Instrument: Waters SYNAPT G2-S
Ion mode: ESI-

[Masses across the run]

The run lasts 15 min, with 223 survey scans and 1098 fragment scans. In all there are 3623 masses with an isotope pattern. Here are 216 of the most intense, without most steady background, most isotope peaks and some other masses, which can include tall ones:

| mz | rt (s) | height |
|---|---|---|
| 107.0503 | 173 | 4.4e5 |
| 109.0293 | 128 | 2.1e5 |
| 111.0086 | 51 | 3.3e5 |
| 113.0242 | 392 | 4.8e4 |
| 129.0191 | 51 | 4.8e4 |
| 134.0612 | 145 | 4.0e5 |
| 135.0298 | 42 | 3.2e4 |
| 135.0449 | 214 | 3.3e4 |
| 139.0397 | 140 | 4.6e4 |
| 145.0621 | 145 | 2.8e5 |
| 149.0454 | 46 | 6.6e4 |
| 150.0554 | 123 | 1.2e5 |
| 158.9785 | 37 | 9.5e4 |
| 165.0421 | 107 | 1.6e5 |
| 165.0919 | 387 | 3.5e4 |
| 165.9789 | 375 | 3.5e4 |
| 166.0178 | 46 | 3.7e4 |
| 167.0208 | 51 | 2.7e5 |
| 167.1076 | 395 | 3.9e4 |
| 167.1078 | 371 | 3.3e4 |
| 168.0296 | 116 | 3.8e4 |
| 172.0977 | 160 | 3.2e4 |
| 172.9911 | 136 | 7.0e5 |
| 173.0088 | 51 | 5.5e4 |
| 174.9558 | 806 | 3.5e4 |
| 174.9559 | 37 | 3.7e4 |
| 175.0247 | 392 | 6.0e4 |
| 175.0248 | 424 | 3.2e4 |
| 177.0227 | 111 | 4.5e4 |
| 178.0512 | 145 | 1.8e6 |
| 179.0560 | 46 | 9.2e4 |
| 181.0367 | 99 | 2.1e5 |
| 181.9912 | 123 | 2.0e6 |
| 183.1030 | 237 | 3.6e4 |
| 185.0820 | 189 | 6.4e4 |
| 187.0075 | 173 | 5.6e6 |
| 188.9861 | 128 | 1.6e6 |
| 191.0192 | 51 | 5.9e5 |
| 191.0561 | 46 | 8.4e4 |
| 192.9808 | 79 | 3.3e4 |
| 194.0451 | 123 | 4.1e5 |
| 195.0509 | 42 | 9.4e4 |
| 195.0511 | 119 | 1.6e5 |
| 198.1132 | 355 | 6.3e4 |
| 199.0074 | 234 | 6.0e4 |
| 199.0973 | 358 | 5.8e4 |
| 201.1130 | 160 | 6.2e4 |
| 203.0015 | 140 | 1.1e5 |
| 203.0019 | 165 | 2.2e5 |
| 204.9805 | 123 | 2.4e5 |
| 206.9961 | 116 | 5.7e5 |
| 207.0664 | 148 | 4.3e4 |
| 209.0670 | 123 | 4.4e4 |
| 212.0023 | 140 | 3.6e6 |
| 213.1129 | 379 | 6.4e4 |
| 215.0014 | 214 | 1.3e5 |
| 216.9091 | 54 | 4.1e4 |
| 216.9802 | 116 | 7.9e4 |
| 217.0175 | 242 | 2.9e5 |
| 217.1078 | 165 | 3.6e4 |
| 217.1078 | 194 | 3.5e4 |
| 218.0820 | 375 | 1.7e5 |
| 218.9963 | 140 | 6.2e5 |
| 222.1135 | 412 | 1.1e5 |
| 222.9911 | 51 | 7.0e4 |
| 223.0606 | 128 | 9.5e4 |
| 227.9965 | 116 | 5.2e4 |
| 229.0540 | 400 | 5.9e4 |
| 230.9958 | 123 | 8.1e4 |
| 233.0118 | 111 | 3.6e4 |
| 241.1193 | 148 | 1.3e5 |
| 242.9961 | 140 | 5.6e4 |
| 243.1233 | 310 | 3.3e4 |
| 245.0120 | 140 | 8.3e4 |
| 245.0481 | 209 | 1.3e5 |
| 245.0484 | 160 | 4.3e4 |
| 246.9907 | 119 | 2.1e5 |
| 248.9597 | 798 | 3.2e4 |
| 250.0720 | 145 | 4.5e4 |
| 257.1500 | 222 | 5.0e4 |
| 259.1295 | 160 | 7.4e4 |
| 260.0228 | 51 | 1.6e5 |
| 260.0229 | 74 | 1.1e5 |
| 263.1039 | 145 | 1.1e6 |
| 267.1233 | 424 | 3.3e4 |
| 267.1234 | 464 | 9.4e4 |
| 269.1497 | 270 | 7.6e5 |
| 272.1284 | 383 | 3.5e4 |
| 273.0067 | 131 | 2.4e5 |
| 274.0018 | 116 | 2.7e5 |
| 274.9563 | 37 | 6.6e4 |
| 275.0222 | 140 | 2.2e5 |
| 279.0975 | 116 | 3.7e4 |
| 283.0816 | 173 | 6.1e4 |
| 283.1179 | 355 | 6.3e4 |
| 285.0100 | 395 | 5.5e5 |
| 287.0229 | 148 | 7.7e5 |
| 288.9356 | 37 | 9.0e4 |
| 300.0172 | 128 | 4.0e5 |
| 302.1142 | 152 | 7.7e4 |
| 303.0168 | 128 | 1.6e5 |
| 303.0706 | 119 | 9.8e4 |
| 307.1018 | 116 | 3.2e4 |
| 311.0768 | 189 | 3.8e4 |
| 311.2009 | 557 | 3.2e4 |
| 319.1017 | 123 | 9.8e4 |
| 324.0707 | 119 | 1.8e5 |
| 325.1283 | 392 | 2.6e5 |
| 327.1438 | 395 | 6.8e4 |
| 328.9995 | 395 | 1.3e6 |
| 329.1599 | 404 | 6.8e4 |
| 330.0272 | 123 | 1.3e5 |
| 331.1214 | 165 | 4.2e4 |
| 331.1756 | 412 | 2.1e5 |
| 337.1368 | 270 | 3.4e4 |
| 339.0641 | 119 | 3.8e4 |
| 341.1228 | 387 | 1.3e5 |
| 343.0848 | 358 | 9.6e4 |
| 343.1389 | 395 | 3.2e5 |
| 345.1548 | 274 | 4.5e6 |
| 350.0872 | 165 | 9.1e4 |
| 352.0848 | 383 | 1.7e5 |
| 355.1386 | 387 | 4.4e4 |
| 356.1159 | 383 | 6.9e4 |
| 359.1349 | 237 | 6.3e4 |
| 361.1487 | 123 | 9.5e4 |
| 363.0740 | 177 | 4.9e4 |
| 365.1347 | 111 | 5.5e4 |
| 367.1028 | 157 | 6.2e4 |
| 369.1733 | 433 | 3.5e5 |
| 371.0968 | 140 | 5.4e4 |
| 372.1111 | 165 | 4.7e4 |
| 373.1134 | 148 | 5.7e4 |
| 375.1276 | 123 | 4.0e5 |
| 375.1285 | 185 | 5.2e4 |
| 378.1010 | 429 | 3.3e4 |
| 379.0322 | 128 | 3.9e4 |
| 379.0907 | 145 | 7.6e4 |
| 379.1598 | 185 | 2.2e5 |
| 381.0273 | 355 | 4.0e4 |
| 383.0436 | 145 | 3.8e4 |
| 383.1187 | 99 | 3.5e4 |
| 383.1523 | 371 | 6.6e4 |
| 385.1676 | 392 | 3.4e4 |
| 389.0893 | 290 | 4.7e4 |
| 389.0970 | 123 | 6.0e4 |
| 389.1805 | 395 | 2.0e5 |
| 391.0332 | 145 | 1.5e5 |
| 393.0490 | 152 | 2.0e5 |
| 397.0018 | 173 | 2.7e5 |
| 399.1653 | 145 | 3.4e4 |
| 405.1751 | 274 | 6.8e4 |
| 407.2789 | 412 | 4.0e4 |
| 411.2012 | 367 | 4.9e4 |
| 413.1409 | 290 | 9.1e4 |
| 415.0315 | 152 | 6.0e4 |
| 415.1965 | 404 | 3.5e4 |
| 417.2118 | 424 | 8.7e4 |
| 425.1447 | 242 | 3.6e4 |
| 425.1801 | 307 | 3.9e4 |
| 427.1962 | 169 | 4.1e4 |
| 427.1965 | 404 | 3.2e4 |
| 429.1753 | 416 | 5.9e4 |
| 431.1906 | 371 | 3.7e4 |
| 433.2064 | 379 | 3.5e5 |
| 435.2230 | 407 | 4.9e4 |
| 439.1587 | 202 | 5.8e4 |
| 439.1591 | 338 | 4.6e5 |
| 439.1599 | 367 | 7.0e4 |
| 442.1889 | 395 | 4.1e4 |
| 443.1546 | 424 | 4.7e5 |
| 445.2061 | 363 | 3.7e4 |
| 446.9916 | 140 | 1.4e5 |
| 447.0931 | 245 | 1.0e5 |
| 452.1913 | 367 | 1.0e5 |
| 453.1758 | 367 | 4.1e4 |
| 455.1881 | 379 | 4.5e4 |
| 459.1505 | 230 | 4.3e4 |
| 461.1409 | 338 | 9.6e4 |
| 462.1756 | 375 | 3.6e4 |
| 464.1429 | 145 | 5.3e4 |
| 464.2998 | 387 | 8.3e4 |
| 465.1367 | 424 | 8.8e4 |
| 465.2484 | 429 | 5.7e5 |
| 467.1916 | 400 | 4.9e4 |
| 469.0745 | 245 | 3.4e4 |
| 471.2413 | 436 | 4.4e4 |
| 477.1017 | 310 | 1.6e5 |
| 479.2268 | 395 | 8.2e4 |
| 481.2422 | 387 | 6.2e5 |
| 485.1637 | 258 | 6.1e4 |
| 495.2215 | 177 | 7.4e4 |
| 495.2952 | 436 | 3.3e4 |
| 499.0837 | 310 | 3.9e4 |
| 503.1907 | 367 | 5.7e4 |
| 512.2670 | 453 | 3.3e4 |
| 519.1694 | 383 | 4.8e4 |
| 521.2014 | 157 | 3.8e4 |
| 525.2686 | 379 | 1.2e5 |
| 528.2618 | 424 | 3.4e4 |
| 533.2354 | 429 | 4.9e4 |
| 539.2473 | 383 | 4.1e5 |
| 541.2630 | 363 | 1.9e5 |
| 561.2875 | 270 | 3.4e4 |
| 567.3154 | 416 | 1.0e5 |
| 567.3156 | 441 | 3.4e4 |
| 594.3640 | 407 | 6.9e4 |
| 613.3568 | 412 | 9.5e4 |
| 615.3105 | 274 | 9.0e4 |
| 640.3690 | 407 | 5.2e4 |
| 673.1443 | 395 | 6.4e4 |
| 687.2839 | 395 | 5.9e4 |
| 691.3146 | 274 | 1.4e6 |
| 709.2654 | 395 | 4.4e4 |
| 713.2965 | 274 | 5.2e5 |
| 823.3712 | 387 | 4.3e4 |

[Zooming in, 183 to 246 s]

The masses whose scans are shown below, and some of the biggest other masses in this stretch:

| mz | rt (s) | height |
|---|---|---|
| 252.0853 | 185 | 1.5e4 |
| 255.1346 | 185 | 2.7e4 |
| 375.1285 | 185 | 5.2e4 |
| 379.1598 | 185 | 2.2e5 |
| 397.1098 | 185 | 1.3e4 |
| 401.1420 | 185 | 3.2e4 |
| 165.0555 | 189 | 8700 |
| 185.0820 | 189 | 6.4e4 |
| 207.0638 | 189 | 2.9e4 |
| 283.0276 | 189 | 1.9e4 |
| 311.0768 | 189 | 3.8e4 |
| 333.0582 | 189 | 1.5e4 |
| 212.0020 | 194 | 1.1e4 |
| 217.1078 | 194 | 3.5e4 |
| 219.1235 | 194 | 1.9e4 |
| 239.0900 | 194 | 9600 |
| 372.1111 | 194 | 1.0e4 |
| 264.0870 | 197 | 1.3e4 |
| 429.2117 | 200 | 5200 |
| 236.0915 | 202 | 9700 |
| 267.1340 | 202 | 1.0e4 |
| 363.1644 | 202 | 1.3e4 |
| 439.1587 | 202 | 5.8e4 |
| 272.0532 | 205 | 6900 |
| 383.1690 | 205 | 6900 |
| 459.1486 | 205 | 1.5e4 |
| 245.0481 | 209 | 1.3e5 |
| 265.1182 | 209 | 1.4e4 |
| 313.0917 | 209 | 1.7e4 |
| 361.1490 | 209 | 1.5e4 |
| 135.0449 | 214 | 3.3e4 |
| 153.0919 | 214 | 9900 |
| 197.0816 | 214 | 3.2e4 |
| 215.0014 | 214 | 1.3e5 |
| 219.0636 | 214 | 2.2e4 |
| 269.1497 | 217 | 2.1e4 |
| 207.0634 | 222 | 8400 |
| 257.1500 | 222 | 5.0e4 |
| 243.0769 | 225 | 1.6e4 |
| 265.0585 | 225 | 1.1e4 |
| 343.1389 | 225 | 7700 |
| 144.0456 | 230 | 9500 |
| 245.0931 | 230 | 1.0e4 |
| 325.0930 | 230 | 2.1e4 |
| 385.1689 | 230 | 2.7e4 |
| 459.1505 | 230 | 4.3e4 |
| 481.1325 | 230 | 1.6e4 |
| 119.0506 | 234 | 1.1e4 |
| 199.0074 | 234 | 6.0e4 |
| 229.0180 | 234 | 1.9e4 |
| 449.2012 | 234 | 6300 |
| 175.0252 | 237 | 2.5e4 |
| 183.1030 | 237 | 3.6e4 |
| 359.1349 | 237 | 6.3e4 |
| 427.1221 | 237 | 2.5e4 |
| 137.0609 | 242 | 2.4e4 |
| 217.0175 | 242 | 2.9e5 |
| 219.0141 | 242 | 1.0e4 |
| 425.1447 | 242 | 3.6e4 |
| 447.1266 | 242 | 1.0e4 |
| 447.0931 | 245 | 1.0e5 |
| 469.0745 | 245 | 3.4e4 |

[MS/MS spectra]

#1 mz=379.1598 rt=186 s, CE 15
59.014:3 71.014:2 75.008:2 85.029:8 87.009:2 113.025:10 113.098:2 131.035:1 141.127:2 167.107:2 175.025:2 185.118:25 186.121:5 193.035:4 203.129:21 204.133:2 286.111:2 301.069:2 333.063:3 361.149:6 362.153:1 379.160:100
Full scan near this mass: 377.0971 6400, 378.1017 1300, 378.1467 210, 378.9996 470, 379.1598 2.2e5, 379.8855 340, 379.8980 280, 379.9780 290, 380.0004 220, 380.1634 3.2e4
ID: Ion C16H27O10-, likely [M-H]- of C16H28O10; structure open. Estimated probability 0.92.

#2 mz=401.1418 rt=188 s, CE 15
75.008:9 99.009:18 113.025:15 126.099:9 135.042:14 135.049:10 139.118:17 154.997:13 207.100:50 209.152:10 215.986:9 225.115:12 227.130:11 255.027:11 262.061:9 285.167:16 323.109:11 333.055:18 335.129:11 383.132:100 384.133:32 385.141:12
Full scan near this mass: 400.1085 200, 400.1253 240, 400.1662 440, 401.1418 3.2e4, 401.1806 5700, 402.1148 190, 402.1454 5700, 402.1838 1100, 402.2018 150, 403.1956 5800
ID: Comes out with scan 1, and the two masses fit one molecule, C16H28O10, as [M-H]- there and [M+Na-2H]- here. Going by this scan only: Precursor loses H2O to 383.132. Best ion formula, uncertain: C18H25O10-. A better scan would help confirm this.

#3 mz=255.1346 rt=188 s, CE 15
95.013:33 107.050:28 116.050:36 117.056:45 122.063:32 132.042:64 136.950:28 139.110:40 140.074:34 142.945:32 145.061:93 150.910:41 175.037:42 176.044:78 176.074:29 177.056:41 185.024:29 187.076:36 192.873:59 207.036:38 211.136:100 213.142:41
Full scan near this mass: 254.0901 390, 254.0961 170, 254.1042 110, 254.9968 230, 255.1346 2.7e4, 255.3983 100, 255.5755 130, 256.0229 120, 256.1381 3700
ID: Best ion formula, uncertain: C12H19N2O4-. A better scan would help confirm this. Some main peaks are unassigned, so the spectrum may be mixed.

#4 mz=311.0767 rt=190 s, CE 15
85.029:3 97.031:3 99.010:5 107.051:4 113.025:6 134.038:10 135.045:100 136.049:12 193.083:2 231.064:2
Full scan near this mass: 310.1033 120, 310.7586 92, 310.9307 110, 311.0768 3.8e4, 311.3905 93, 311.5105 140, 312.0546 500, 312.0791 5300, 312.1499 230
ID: Ion C14H15O8-, likely [M-H]- of C14H16O8; structure open. Estimated probability 0.98. Class: Organooxygen compounds.
Structure candidates for C14H16O8 [M-H]-, most likely first:
- 23% C=Cc1ccc(OC2OC(C(=O)O)C(O)C(O)C2O)c(O)c1
- 3% C=Cc1ccc(O)c(OC2OC(C(=O)O)C(O)C(O)C2O)c1 (in silico)
- 74% not listed

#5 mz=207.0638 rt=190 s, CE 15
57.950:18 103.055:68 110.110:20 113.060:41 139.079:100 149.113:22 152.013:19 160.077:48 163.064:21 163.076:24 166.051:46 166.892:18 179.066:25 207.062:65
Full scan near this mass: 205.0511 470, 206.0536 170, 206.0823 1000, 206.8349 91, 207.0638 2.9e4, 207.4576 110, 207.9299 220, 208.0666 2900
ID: The ion is C9H12NaO4-. Another ion of the same compound would help confirm this. Some main peaks are unassigned, so the spectrum may be mixed.

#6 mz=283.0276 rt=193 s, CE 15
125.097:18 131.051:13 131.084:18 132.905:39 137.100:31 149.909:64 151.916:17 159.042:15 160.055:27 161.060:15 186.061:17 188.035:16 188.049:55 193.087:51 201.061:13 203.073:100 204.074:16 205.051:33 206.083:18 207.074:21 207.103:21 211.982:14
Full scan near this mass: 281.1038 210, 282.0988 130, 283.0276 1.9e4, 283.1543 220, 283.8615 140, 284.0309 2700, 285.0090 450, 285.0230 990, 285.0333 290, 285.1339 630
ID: Assigned product ions: 205.051 C11H9O4-, 203.073 C12H11O3-, 161.060 C10H9O2-, 131.051 C9H7O-. Best ion formula, uncertain: C12H11O6S-. Some main peaks are unassigned, so the spectrum may be mixed.

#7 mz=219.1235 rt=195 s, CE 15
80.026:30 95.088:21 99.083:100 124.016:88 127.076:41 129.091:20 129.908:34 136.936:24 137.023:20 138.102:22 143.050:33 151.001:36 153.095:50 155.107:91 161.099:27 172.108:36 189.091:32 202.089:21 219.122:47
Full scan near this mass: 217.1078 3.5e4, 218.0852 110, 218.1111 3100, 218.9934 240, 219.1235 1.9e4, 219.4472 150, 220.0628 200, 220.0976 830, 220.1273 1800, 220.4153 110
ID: Precursor loses CH2O2 + H2O to 155.107.

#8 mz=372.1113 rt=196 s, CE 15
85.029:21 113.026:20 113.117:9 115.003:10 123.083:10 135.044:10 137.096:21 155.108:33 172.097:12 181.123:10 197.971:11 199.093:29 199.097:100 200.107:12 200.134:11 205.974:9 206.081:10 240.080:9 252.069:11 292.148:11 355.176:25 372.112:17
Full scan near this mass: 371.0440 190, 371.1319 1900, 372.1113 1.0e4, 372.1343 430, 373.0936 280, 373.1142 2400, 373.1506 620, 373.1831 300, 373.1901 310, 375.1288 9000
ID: Precursor loses HPO3 to 292.148.

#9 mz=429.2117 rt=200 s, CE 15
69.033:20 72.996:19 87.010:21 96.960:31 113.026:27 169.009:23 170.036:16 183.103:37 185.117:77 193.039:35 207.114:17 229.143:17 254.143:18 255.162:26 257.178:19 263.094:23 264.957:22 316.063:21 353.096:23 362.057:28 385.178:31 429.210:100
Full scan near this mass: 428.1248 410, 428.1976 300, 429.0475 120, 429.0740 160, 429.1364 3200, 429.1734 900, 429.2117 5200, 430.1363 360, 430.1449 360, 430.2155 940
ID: Unassigned. The spectrum may be mixed.

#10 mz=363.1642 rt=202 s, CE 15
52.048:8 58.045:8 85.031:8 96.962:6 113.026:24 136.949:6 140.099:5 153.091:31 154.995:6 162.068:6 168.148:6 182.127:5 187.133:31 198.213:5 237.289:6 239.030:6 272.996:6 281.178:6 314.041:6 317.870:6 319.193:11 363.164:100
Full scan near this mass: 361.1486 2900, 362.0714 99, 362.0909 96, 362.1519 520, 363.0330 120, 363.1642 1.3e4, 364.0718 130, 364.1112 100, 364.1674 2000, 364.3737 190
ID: Precursor loses C6H8O6 to 187.133. Best ion formula, uncertain: C16H27O9-. A better scan would help confirm this.

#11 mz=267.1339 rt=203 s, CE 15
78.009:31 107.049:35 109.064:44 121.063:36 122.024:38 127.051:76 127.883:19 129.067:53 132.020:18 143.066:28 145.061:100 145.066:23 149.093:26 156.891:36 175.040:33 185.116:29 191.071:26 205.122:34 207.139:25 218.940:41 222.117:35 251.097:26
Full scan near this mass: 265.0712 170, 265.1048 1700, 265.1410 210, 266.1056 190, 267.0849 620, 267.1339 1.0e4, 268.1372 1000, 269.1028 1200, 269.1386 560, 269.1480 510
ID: Ion C13H19N2O4-, likely [M-H]- of C13H20N2O4; structure open. A better scan would help confirm this. Estimated probability 0.76.

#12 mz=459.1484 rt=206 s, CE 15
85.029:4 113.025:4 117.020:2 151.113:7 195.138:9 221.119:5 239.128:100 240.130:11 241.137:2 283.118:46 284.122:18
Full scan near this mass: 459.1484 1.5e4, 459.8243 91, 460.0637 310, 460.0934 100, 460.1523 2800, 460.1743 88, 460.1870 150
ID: Precursor loses C6H8O6 to 283.118. Best ion formula, uncertain: C20H27O12-. A better scan would help confirm this. Estimated probability 0.76.

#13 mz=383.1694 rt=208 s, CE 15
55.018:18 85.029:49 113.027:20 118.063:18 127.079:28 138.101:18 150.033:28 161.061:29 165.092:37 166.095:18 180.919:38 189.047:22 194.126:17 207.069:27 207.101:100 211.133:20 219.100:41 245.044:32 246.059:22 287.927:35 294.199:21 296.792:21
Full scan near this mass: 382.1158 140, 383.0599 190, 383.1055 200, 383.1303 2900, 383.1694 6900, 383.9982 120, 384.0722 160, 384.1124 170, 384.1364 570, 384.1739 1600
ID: Unknown.

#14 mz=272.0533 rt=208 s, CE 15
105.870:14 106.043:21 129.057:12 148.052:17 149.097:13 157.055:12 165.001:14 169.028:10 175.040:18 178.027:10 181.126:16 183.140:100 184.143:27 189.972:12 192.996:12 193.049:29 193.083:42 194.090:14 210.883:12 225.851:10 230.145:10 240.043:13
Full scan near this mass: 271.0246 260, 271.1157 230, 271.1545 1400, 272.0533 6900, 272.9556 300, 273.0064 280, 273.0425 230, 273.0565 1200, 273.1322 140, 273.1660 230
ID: Best ion formula, uncertain: C12H11NNaO5-. Another ion of the same compound would help confirm this. Some main peaks are unassigned, so the spectrum may be mixed.

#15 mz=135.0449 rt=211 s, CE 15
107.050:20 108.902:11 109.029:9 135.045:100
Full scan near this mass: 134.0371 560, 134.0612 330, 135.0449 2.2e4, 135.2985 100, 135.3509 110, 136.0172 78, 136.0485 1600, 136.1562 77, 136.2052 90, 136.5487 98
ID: Precursor loses CO to 107.050. Ion C8H7O2-, likely [M-H]- of C8H8O2; structure open. Estimated probability 0.78.
Structure candidates for C8H8O2 [M-H]-, most likely first:
- 25% 2-Hydroxy-4-methylbenzaldehyde, Cc1ccc(C=O)c(O)c1
- 14% 5,6-dihydro-4H-pentalene-1,3-dione, O=C1CC(=O)C2=C1CCC2
- 5% 3-methylsalicylaldehyde, Cc1cccc(C=O)c1O
- 56% not listed

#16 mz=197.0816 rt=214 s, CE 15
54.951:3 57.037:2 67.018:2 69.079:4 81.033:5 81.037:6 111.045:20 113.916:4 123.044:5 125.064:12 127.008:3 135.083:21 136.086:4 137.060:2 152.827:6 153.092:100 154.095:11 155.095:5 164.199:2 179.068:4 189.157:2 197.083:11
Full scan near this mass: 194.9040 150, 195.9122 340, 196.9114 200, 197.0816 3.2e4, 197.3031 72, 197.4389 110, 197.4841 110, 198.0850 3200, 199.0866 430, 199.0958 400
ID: Precursor loses CO2 to 153.092. Ion C10H13O4-, likely [M-H]- of C10H14O4; structure open. A better scan would help confirm this. Estimated probability 0.74.

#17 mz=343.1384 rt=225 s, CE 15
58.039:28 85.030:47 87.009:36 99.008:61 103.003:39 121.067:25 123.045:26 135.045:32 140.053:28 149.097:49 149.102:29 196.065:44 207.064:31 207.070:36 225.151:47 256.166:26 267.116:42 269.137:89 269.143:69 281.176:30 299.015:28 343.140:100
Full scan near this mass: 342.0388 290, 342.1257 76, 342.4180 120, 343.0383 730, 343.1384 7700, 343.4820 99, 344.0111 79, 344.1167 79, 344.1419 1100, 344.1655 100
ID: Precursor loses C2H2O3 to 269.137. Best ion formula, uncertain: C16H23O8-. A better scan would help confirm this. Some main peaks are unassigned, so the spectrum may be mixed.

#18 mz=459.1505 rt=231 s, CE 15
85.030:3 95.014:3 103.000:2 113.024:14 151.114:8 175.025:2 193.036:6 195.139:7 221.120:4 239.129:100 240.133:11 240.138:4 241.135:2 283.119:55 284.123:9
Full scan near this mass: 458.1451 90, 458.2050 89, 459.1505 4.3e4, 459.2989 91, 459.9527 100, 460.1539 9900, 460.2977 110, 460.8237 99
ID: Precursor loses C6H8O6 to 283.119. Best ion formula, uncertain: C20H27O12-. A better scan would help confirm this. Estimated probability 0.77.

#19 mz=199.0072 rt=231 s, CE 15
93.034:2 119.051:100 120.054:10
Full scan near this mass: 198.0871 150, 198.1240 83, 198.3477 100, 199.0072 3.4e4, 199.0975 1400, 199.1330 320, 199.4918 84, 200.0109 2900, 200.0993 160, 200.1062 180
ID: Precursor loses SO3 to 119.051. Ion C8H7O4S-, likely [M-H]- of C8H8O4S; structure open. Estimated probability 0.80.
Structure candidates for C8H8O4S [M-H]-, most likely first:
- 21% 4-vinylphenol sulfate, C=Cc1ccc(OS(=O)(=O)O)cc1
- 79% not listed

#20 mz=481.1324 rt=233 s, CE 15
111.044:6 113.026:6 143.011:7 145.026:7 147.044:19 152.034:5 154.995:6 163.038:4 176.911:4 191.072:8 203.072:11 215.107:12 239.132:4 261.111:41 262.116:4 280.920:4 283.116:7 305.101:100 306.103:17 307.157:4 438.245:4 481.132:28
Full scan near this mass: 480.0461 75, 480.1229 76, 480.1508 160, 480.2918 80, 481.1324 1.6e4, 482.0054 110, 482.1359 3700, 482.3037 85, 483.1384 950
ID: Precursor loses C6H8O6 to 305.101. Best ion formula, uncertain: C20H26NaO12-. Another ion of the same compound would help confirm this. Estimated probability 0.77.

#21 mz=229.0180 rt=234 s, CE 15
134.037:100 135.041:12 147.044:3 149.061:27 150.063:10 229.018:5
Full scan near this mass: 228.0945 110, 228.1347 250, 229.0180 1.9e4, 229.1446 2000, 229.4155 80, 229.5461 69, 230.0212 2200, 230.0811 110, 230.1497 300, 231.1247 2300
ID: Precursor loses SO3 to 149.061. Ion C9H9O5S-, likely [M-H]- of C9H10O5S; structure open. A better scan would help confirm this. Estimated probability 0.90.
Structure candidates for C9H10O5S [M-H]-, most likely first:
- 13% CC=Cc1cc(O)cc(OS(=O)(=O)O)c1 (in silico)
- 87% not listed

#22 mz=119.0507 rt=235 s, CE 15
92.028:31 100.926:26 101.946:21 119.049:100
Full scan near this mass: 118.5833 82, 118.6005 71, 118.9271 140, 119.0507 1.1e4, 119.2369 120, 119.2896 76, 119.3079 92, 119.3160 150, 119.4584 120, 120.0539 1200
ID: Comes out with scan 19, which has this ion among its fragments, so it may be a piece formed before the scan. From this scan alone: Best ion formula, uncertain: C8H7O-.

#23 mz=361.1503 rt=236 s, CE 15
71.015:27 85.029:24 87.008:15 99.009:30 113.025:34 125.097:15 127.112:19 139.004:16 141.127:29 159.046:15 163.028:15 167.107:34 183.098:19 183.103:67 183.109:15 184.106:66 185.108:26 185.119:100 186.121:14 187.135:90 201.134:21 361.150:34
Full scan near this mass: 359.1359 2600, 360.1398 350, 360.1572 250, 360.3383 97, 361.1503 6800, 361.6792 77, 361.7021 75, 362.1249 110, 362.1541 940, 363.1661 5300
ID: Precursor loses C6H8O6 to 185.119. Best ion formula, uncertain: C16H25O9-. Estimated probability 0.81.

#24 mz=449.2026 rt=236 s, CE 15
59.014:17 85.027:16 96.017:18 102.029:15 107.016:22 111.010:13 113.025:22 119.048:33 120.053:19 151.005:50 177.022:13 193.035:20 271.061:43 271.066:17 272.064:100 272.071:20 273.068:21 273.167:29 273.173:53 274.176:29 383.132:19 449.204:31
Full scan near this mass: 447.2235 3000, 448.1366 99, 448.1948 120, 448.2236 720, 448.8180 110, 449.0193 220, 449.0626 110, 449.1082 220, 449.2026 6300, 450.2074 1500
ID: Precursor loses C6H8O6 to 273.173.

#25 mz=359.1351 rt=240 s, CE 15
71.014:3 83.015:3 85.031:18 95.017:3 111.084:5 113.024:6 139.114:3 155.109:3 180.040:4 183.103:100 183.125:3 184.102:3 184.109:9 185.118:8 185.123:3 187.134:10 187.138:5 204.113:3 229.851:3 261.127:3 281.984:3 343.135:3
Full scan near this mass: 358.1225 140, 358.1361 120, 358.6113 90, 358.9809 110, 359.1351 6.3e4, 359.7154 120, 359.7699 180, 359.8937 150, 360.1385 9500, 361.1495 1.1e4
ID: Precursor loses C6H8O6 to 183.103. Best ion formula, uncertain: C16H23O9-. A better scan would help confirm this. Estimated probability 0.80.

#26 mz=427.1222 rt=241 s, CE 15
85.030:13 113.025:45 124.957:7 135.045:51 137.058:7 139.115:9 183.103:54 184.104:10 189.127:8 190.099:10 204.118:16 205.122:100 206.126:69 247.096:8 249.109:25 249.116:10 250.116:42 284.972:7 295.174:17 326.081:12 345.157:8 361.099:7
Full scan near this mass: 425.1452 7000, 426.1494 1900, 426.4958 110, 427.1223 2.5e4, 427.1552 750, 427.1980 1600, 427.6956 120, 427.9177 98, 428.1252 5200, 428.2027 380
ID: Best ion formula, uncertain: C17H24NaO11-. Another ion of the same compound would help confirm this. Estimated probability 0.71.

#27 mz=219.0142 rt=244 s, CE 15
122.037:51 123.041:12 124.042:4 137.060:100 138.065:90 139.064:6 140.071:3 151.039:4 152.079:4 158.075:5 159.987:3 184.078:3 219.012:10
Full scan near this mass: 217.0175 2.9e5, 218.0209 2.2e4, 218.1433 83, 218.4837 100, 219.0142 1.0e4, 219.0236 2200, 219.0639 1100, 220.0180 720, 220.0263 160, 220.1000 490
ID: Ion C8H9O5S-, likely [M-H]- of C8H10O5S; structure open. The selected precursor is its M+2 isotope peak. Estimated probability 0.72.

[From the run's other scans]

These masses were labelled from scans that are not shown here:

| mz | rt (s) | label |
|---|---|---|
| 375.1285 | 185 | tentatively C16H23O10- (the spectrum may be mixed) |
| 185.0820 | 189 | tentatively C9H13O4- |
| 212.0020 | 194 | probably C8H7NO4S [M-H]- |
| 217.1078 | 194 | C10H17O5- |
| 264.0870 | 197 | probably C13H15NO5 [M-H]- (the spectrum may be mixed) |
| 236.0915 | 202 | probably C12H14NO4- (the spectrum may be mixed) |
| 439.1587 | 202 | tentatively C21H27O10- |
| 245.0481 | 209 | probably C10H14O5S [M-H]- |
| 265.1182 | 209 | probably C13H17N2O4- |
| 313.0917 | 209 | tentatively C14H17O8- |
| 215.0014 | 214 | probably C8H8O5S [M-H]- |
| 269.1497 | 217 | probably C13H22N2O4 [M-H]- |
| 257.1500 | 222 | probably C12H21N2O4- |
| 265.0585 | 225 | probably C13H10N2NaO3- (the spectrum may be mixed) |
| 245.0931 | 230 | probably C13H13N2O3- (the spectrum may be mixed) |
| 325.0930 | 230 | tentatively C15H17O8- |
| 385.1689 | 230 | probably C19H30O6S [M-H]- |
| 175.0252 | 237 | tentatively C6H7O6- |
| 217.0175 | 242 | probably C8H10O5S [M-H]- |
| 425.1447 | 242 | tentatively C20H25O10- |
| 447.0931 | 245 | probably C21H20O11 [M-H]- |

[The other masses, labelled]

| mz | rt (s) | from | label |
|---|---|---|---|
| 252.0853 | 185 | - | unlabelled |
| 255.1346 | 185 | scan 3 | tentatively C12H19N2O4- (the spectrum may be mixed) |
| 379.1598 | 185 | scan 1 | probably C16H28O10 [M-H]- |
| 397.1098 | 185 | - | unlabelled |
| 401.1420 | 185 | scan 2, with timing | tentatively C18H25O10-, though it may just be [M+Na-2H]- of the molecule that gives 379.1598 (C16H28O10) |
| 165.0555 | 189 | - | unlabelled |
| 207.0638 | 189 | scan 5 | probably C9H12NaO4- (the spectrum may be mixed) |
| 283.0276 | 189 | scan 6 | tentatively C12H11O6S- (the spectrum may be mixed) |
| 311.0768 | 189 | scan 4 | probably C14H16O8 [M-H]- |
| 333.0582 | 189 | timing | probably [M+Na-2H]- of the molecule that gives 311.0768 (C14H16O8) |
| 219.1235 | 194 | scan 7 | unlabelled |
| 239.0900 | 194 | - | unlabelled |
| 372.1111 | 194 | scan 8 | unlabelled |
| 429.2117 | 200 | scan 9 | unlabelled |
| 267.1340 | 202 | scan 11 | probably C13H20N2O4 [M-H]- |
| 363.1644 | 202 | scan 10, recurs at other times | tentatively C16H27O9- (perhaps background, or a peak's tail) |
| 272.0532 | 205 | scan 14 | tentatively C12H11NNaO5- (the spectrum may be mixed) |
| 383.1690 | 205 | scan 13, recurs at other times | unlabelled (perhaps background, or a peak's tail) |
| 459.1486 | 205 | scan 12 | tentatively C20H27O12- |
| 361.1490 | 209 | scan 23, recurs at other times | tentatively C16H25O9- (perhaps background, or a peak's tail) |
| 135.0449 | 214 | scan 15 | probably C8H8O2 [M-H]- |
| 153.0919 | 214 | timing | probably an in-source fragment of the molecule that gives 197.0816 (C10H14O4) |
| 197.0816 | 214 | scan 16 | probably C10H14O4 [M-H]- |
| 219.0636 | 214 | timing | probably [M+Na-2H]- of the molecule that gives 197.0816 (C10H14O4) |
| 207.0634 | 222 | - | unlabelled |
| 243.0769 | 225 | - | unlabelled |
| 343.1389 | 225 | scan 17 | tentatively C16H23O8- (the spectrum may be mixed) |
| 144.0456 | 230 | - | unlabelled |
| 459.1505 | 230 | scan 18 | tentatively C20H27O12- |
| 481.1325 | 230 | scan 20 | tentatively C20H26NaO12- |
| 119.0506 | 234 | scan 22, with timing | C8H7O-, probably an in-source fragment of the molecule that gives 199.0074 (C8H8O4S) |
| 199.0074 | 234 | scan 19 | probably C8H8O4S [M-H]- |
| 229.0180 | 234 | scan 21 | probably C9H10O5S [M-H]- |
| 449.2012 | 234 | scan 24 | unlabelled |
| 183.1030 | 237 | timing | probably an in-source fragment of the molecule that gives 427.1221 (tentatively C17H24NaO11-) |
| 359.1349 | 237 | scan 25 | tentatively C16H23O9- |
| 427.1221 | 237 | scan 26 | tentatively C17H24NaO11- |
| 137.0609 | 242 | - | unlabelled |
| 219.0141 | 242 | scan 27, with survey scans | probably an isotope peak of 217.0175 |
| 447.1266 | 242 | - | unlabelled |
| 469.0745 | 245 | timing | probably [M+Na-2H]- of the molecule that gives 447.0931 (C21H20O11) |

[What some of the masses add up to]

- At 189 s, 2 masses probably come from one molecule, C14H16O8: 311.0768 [M-H]- and 333.0582 [M+Na-2H]-.
- At 214 s, 3 masses probably come from one molecule, C10H14O4: 197.0816 [M-H]-, 219.0636 [M+Na-2H]- and 153.0919 fragment.
- At 234 s, 2 masses probably come from one molecule, C8H8O4S: 199.0074 [M-H]- and 119.0506 fragment.
- At 245 s, 2 masses probably come from one molecule, C21H20O11: 447.0931 [M-H]- and 469.0745 [M+Na-2H]-.